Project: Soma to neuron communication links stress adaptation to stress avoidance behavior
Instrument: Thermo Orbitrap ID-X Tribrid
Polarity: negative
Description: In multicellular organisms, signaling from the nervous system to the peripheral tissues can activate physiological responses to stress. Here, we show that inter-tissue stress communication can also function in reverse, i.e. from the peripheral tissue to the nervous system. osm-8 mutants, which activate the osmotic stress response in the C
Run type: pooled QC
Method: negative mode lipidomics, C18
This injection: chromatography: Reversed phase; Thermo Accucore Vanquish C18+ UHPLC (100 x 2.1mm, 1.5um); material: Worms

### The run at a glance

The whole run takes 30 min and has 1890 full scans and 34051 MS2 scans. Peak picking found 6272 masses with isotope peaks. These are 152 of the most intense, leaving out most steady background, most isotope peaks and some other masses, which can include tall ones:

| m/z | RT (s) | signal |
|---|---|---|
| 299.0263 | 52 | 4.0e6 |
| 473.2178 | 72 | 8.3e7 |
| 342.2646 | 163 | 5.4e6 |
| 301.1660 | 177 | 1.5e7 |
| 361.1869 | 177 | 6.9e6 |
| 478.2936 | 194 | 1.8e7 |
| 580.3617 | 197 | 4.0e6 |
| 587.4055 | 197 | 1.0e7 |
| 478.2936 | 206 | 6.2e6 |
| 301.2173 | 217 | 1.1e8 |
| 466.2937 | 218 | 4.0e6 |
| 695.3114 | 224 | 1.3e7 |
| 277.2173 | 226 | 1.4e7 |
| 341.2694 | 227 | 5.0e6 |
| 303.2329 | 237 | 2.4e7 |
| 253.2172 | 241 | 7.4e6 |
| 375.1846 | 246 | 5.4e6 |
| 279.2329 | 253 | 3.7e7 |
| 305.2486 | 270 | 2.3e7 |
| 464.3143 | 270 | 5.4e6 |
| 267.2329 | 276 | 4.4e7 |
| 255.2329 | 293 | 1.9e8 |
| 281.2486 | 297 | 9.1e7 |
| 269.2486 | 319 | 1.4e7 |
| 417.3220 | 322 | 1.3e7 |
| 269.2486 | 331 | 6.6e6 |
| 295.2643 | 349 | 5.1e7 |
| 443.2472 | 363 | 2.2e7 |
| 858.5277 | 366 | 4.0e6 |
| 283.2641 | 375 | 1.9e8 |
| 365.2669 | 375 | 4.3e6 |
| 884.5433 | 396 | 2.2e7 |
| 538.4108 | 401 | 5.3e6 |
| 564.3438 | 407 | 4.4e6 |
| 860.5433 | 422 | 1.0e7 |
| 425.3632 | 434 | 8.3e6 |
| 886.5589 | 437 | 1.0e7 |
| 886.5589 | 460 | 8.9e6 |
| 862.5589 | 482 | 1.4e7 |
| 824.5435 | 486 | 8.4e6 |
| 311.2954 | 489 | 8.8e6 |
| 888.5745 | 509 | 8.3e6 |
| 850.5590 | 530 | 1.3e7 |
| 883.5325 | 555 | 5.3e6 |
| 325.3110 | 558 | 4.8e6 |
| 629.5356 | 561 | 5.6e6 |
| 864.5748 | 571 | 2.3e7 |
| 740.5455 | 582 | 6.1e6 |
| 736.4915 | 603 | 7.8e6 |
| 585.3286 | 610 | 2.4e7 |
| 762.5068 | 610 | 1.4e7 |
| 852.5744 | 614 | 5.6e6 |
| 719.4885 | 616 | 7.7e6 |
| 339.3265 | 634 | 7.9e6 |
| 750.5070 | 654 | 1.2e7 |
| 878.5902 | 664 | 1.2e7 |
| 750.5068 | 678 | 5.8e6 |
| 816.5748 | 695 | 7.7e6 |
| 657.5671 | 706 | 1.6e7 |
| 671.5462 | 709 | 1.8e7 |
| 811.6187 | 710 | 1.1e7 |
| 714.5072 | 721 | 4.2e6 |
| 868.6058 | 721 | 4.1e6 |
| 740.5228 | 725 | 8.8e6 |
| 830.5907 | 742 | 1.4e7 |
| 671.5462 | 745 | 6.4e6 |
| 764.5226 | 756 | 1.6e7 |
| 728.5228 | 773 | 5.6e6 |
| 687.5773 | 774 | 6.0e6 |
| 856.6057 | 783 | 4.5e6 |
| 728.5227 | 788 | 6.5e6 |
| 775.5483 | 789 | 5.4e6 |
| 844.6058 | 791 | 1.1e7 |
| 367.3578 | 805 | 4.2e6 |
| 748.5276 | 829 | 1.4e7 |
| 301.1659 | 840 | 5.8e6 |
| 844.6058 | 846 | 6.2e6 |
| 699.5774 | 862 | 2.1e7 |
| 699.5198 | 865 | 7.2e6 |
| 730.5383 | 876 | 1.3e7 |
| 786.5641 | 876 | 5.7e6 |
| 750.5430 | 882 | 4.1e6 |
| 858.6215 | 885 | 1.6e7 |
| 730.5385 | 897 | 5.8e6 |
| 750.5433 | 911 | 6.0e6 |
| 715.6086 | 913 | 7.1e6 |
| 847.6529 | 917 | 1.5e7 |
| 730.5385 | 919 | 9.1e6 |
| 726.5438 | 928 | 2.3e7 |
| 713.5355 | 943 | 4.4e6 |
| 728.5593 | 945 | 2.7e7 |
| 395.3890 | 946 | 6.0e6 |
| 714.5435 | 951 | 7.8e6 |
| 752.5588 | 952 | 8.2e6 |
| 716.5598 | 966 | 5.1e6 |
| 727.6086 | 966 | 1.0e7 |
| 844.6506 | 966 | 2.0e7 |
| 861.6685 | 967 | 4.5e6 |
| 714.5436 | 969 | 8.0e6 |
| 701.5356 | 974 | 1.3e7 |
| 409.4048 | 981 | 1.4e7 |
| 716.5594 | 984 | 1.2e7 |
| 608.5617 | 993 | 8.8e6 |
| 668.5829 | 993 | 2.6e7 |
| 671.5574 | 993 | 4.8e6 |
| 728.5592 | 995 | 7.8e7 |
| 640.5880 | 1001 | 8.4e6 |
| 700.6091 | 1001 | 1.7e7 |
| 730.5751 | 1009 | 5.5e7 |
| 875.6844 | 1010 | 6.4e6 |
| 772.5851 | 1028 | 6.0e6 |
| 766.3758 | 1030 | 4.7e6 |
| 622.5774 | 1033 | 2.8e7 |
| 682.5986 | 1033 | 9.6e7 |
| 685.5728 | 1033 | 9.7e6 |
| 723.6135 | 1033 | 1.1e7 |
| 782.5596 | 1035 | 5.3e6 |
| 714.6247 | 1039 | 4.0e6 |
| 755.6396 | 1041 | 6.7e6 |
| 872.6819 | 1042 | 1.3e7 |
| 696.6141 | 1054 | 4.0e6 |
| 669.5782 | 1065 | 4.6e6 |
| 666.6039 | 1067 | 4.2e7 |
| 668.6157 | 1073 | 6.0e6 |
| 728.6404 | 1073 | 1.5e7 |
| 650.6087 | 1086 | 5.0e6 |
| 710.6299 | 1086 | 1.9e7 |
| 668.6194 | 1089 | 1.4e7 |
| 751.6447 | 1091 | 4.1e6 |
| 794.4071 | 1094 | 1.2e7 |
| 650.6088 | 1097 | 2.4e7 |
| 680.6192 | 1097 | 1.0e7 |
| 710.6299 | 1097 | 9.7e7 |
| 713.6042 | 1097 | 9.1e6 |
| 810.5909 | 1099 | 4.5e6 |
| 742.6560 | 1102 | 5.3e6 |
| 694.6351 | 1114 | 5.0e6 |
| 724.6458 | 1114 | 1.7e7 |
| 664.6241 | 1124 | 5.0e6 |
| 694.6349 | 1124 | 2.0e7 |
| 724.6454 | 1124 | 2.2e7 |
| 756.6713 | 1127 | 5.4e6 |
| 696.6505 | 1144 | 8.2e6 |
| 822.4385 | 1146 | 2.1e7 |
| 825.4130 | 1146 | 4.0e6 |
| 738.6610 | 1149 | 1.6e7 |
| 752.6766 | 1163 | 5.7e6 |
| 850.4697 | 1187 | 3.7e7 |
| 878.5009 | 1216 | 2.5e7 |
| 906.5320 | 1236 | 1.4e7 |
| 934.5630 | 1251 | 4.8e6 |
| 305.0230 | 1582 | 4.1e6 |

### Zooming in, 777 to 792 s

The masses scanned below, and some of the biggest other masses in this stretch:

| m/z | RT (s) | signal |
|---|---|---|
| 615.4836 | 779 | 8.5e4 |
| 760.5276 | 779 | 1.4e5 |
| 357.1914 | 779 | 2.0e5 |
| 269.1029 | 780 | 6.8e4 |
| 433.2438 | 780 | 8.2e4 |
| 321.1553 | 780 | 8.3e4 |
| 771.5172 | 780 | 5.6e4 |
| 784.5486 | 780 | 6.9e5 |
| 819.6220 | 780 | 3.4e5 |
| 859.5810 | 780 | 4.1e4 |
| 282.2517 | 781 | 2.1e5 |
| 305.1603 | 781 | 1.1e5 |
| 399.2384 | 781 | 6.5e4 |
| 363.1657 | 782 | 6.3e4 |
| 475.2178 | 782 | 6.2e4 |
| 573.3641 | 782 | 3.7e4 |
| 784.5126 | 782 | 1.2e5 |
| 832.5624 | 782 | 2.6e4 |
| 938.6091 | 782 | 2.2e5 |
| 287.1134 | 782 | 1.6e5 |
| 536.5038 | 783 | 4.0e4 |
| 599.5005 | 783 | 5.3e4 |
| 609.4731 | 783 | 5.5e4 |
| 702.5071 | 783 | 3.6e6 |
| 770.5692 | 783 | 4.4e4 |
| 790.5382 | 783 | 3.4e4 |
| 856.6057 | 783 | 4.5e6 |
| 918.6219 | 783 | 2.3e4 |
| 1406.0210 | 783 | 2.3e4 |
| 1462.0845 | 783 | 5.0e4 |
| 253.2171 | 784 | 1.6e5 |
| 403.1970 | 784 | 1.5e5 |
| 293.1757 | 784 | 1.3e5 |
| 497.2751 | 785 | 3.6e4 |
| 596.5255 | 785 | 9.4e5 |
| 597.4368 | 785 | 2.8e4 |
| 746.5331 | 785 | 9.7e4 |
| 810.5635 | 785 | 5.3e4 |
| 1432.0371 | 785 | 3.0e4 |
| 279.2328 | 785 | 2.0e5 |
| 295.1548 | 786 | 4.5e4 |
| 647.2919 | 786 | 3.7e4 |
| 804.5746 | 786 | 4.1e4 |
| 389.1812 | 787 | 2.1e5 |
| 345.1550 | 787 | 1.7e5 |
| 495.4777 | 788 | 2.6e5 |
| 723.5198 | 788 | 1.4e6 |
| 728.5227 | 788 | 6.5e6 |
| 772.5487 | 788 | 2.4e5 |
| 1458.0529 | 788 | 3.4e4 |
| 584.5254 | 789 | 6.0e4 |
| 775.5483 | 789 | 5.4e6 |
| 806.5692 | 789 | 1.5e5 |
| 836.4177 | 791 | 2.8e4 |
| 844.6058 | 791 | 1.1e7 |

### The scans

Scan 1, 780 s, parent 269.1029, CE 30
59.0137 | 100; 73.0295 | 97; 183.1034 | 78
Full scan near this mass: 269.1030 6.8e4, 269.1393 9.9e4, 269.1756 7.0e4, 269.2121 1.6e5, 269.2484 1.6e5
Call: Ion formula C13H17O6-; adduct and structure open. Confidence 0.98.
Chance of each structure for C13H18O6 [M-H]-: OCC(O)C1OC(c2ccccc2)OC(CO)C1O, p=0.18; not listed, p=0.82

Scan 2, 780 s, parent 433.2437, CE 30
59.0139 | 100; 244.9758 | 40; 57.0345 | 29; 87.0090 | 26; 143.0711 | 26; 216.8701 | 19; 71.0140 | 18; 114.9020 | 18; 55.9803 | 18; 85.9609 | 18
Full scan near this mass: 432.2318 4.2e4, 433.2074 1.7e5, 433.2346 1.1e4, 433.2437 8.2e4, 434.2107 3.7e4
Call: Best ion formula, uncertain: C21H37O9-. Confidence 0.62. The spectrum may be mixed.

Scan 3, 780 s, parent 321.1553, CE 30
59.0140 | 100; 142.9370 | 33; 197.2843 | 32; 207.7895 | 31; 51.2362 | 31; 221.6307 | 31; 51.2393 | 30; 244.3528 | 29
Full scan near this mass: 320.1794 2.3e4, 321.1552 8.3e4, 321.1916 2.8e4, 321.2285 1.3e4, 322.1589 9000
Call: Best ion formula, uncertain: C14H25O8-. Some main peaks are unassigned, so the spectrum may be mixed.

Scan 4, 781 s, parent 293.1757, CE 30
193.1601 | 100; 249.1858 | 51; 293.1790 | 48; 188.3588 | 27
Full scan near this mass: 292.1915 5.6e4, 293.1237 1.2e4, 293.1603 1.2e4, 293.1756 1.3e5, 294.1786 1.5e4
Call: Likely formula C17H26O4 ([M-H]-, ion C17H25O4-). This scan alone may not settle the call. Confidence 0.74.

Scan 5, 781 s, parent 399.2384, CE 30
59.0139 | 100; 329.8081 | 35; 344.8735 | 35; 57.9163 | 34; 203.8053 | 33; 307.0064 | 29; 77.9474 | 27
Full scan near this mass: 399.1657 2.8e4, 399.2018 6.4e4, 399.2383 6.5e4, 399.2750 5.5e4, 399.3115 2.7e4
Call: Ion formula C21H35O7-; adduct and structure open. This scan alone may not settle the call. Some main peaks are unassigned, so the spectrum may be mixed. The spectrum may be mixed.

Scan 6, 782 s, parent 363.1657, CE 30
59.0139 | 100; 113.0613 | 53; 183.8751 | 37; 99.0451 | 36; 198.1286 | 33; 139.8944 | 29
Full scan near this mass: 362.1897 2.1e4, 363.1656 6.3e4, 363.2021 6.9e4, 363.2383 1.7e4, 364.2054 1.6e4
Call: Best ion formula, uncertain: C16H27O9-. This scan alone may not settle the call. Confidence 0.86. The spectrum may be mixed.

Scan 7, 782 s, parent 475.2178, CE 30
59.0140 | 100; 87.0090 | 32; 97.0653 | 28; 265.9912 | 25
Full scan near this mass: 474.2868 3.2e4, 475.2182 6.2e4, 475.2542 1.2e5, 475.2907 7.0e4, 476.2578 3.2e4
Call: Ion formula C22H35O11-; adduct and structure open. This ion alone may not settle the call. Confidence 0.96.

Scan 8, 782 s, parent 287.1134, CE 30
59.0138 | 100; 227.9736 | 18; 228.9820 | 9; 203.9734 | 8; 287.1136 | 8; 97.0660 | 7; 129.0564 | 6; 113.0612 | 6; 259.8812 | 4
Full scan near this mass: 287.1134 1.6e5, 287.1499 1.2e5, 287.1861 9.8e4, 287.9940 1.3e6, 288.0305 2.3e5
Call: Best ion formula, uncertain: C13H19O7-. Confidence 0.56. The spectrum may be mixed.

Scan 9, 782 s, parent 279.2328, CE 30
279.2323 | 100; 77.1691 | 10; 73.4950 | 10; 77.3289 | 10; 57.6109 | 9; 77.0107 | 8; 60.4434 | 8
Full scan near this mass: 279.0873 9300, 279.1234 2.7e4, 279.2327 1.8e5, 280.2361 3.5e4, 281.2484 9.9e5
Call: Ion formula C18H31O2-; adduct and structure open. Possibly formed in the source.

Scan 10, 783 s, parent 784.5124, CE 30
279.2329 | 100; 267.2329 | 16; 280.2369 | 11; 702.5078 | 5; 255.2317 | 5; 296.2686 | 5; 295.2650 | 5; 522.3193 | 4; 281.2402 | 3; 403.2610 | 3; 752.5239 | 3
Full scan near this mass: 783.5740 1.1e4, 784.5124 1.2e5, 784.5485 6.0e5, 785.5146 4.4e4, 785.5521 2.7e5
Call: Likely formula C42H76NO10P ([M-H]-, ion C42H75NO10P-). Confidence 0.97. Class: Glycerophospholipids.

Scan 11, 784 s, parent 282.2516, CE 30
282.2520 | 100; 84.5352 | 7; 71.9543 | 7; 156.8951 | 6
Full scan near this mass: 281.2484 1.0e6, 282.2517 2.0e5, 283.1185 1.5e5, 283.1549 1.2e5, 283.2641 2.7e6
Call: Best ion formula, uncertain: C18H33O2-. What was isolated is the M+1 isotope of that ion.

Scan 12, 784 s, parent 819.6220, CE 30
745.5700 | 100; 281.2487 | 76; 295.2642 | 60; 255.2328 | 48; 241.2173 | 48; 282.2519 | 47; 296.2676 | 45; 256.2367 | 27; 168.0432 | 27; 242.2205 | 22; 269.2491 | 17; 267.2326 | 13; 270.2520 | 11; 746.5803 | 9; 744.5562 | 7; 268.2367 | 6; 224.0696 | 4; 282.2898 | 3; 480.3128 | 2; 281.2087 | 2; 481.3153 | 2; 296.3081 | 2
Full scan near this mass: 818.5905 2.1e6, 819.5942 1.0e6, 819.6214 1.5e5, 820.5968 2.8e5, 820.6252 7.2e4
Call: Best ion formula, uncertain: C44H88N2O9P-. Confidence 0.57. The spectrum may be mixed.

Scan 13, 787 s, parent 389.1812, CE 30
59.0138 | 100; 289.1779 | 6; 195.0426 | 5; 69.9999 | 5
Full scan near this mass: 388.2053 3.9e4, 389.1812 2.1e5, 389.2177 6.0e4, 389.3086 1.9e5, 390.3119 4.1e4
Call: Best ion formula, uncertain: C18H29O9-. Confidence 0.78. The spectrum may be mixed.

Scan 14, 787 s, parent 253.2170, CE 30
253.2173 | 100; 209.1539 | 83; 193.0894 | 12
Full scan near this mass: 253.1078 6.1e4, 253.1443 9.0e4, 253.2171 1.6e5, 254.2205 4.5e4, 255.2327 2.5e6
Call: Ion formula C16H29O2-; adduct and structure open. This scan alone may not settle the call. Confidence 0.96. The spectrum may be mixed.

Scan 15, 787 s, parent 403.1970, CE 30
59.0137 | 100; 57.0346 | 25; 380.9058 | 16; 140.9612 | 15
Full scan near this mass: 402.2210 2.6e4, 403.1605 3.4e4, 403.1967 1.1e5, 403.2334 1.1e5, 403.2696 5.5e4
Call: Ion formula C19H31O9-; adduct and structure open. This scan alone may not settle the call. Confidence 0.94. The spectrum may be mixed.

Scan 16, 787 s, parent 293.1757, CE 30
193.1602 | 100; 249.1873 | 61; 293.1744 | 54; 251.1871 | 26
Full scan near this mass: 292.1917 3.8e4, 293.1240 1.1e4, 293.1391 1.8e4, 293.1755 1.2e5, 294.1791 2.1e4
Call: Likely formula C17H26O4 ([M-H]-, ion C17H25O4-). Confidence 0.75.

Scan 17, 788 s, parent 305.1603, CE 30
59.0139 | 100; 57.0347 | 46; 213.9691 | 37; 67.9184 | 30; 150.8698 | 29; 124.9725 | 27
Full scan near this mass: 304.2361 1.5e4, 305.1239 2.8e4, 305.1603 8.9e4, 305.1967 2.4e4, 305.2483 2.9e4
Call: Ion formula C14H25O7-; adduct and structure open. This scan alone may not settle the call. Confidence 0.95.

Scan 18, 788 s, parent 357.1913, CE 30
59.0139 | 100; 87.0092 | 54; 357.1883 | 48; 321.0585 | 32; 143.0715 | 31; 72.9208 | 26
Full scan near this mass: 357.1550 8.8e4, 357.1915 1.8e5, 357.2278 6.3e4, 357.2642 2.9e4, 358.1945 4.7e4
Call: Best ion formula, uncertain: C18H29O7-. Confidence 0.90. The spectrum may be mixed.

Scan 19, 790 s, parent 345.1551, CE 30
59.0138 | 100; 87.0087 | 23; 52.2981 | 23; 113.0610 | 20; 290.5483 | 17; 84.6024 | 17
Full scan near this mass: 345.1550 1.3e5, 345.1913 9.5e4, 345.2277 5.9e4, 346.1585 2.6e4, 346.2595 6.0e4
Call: Ion formula C16H25O8-; adduct and structure open. Confidence 0.97. The spectrum may be mixed.

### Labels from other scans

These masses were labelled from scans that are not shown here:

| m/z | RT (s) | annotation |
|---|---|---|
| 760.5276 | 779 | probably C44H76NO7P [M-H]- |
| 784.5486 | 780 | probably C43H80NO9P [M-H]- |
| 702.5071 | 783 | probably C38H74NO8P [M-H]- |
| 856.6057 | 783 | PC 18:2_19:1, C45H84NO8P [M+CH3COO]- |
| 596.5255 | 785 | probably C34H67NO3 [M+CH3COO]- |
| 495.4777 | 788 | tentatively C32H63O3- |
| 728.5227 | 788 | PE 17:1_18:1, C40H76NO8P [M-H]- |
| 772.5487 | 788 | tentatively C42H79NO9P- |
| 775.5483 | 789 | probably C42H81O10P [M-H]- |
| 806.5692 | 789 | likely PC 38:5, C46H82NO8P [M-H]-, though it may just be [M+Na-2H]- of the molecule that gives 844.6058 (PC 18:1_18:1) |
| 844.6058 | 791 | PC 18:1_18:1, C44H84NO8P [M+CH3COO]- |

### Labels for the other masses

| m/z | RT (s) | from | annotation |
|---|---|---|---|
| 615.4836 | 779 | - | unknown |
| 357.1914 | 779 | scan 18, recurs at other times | tentatively C18H29O7- (the spectrum may be mixed) (perhaps background, or a peak's tail) |
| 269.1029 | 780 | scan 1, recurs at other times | C13H17O6- (perhaps background, or a peak's tail) |
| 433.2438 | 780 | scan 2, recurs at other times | tentatively C21H37O9- (the spectrum may be mixed) (perhaps background, or a peak's tail) |
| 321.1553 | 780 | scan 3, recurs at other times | tentatively C14H25O8- (the spectrum may be mixed) (perhaps background, or a peak's tail) |
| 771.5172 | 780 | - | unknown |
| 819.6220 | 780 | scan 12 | tentatively C44H88N2O9P- (the spectrum may be mixed) |
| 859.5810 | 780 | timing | probably [M+NO3]- of the molecule that gives 856.6057 (PC 18:2_19:1) |
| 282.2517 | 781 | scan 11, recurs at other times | perhaps an isotope peak of C18H33O2- (perhaps background, or a peak's tail) |
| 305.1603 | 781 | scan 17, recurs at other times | probably C14H25O7- (perhaps background, or a peak's tail) |
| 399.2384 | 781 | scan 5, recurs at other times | probably C21H35O7- (the spectrum may be mixed) (perhaps background, or a peak's tail) |
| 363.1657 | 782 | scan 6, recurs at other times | tentatively C16H27O9- (the spectrum may be mixed) (perhaps background, or a peak's tail) |
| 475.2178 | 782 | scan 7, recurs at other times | probably C22H35O11- (perhaps background, or a peak's tail) |
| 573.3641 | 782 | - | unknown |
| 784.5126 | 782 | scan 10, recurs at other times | probably C42H76NO10P [M-H]- (perhaps background, or a peak's tail) |
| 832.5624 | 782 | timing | probably [M+Cl]- of the molecule that gives 856.6057 (PC 18:2_19:1) |
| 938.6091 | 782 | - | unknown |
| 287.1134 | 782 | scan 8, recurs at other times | tentatively C13H19O7- (the spectrum may be mixed) (perhaps background, or a peak's tail) |
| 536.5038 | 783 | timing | probably [M-H]- of the molecule that gives 596.5255 (C34H67NO3) |
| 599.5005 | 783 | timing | probably [M+NO3]- of the molecule that gives 596.5255 (C34H67NO3) |
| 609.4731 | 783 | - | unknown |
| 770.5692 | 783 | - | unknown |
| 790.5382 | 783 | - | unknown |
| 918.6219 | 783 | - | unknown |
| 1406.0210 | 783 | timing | probably [2M-H]- of the molecule that gives 702.5071 (C38H74NO8P) |
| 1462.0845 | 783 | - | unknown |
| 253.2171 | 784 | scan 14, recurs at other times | probably C16H29O2- (the spectrum may be mixed) (perhaps background, or a peak's tail) |
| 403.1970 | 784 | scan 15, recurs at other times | probably C19H31O9- (the spectrum may be mixed) (perhaps background, or a peak's tail) |
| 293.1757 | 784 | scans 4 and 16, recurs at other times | probably C17H26O4 [M-H]- (perhaps background, or a peak's tail) |
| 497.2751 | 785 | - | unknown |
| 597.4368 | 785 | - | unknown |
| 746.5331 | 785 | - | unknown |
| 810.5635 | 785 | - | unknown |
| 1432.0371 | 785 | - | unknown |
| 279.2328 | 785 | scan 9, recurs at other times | probably C18H31O2- (perhaps background, or a peak's tail) |
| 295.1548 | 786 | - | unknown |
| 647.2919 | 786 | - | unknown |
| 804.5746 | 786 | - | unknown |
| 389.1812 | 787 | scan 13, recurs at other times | tentatively C18H29O9- (the spectrum may be mixed) (perhaps background, or a peak's tail) |
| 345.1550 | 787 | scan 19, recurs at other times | C16H25O8- (the spectrum may be mixed) (perhaps background, or a peak's tail) |
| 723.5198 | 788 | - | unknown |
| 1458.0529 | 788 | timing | probably [2M-H]- of the molecule that gives 728.5227 (PE 17:1_18:1) |
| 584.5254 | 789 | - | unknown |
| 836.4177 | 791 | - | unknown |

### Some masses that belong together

- At 783 s, 3 masses probably come from one molecule, PC 18:2_19:1 (C45H84NO8P): 856.6057 [M+CH3COO]-, 832.5624 [M+Cl]- and 859.5810 [M+NO3]-.
- At 783 s, 2 masses probably come from one molecule, C38H74NO8P: 702.5071 [M-H]- and 1406.0210 [2M-H]-.
- At 785 s, 3 masses probably come from one molecule, C34H67NO3: 596.5255 [M+CH3COO]-, 536.5038 [M-H]- and 599.5005 [M+NO3]-.
- At 788 s, 2 masses probably come from one molecule, PE 17:1_18:1 (C40H76NO8P): 728.5227 [M-H]- and 1458.0529 [2M-H]-.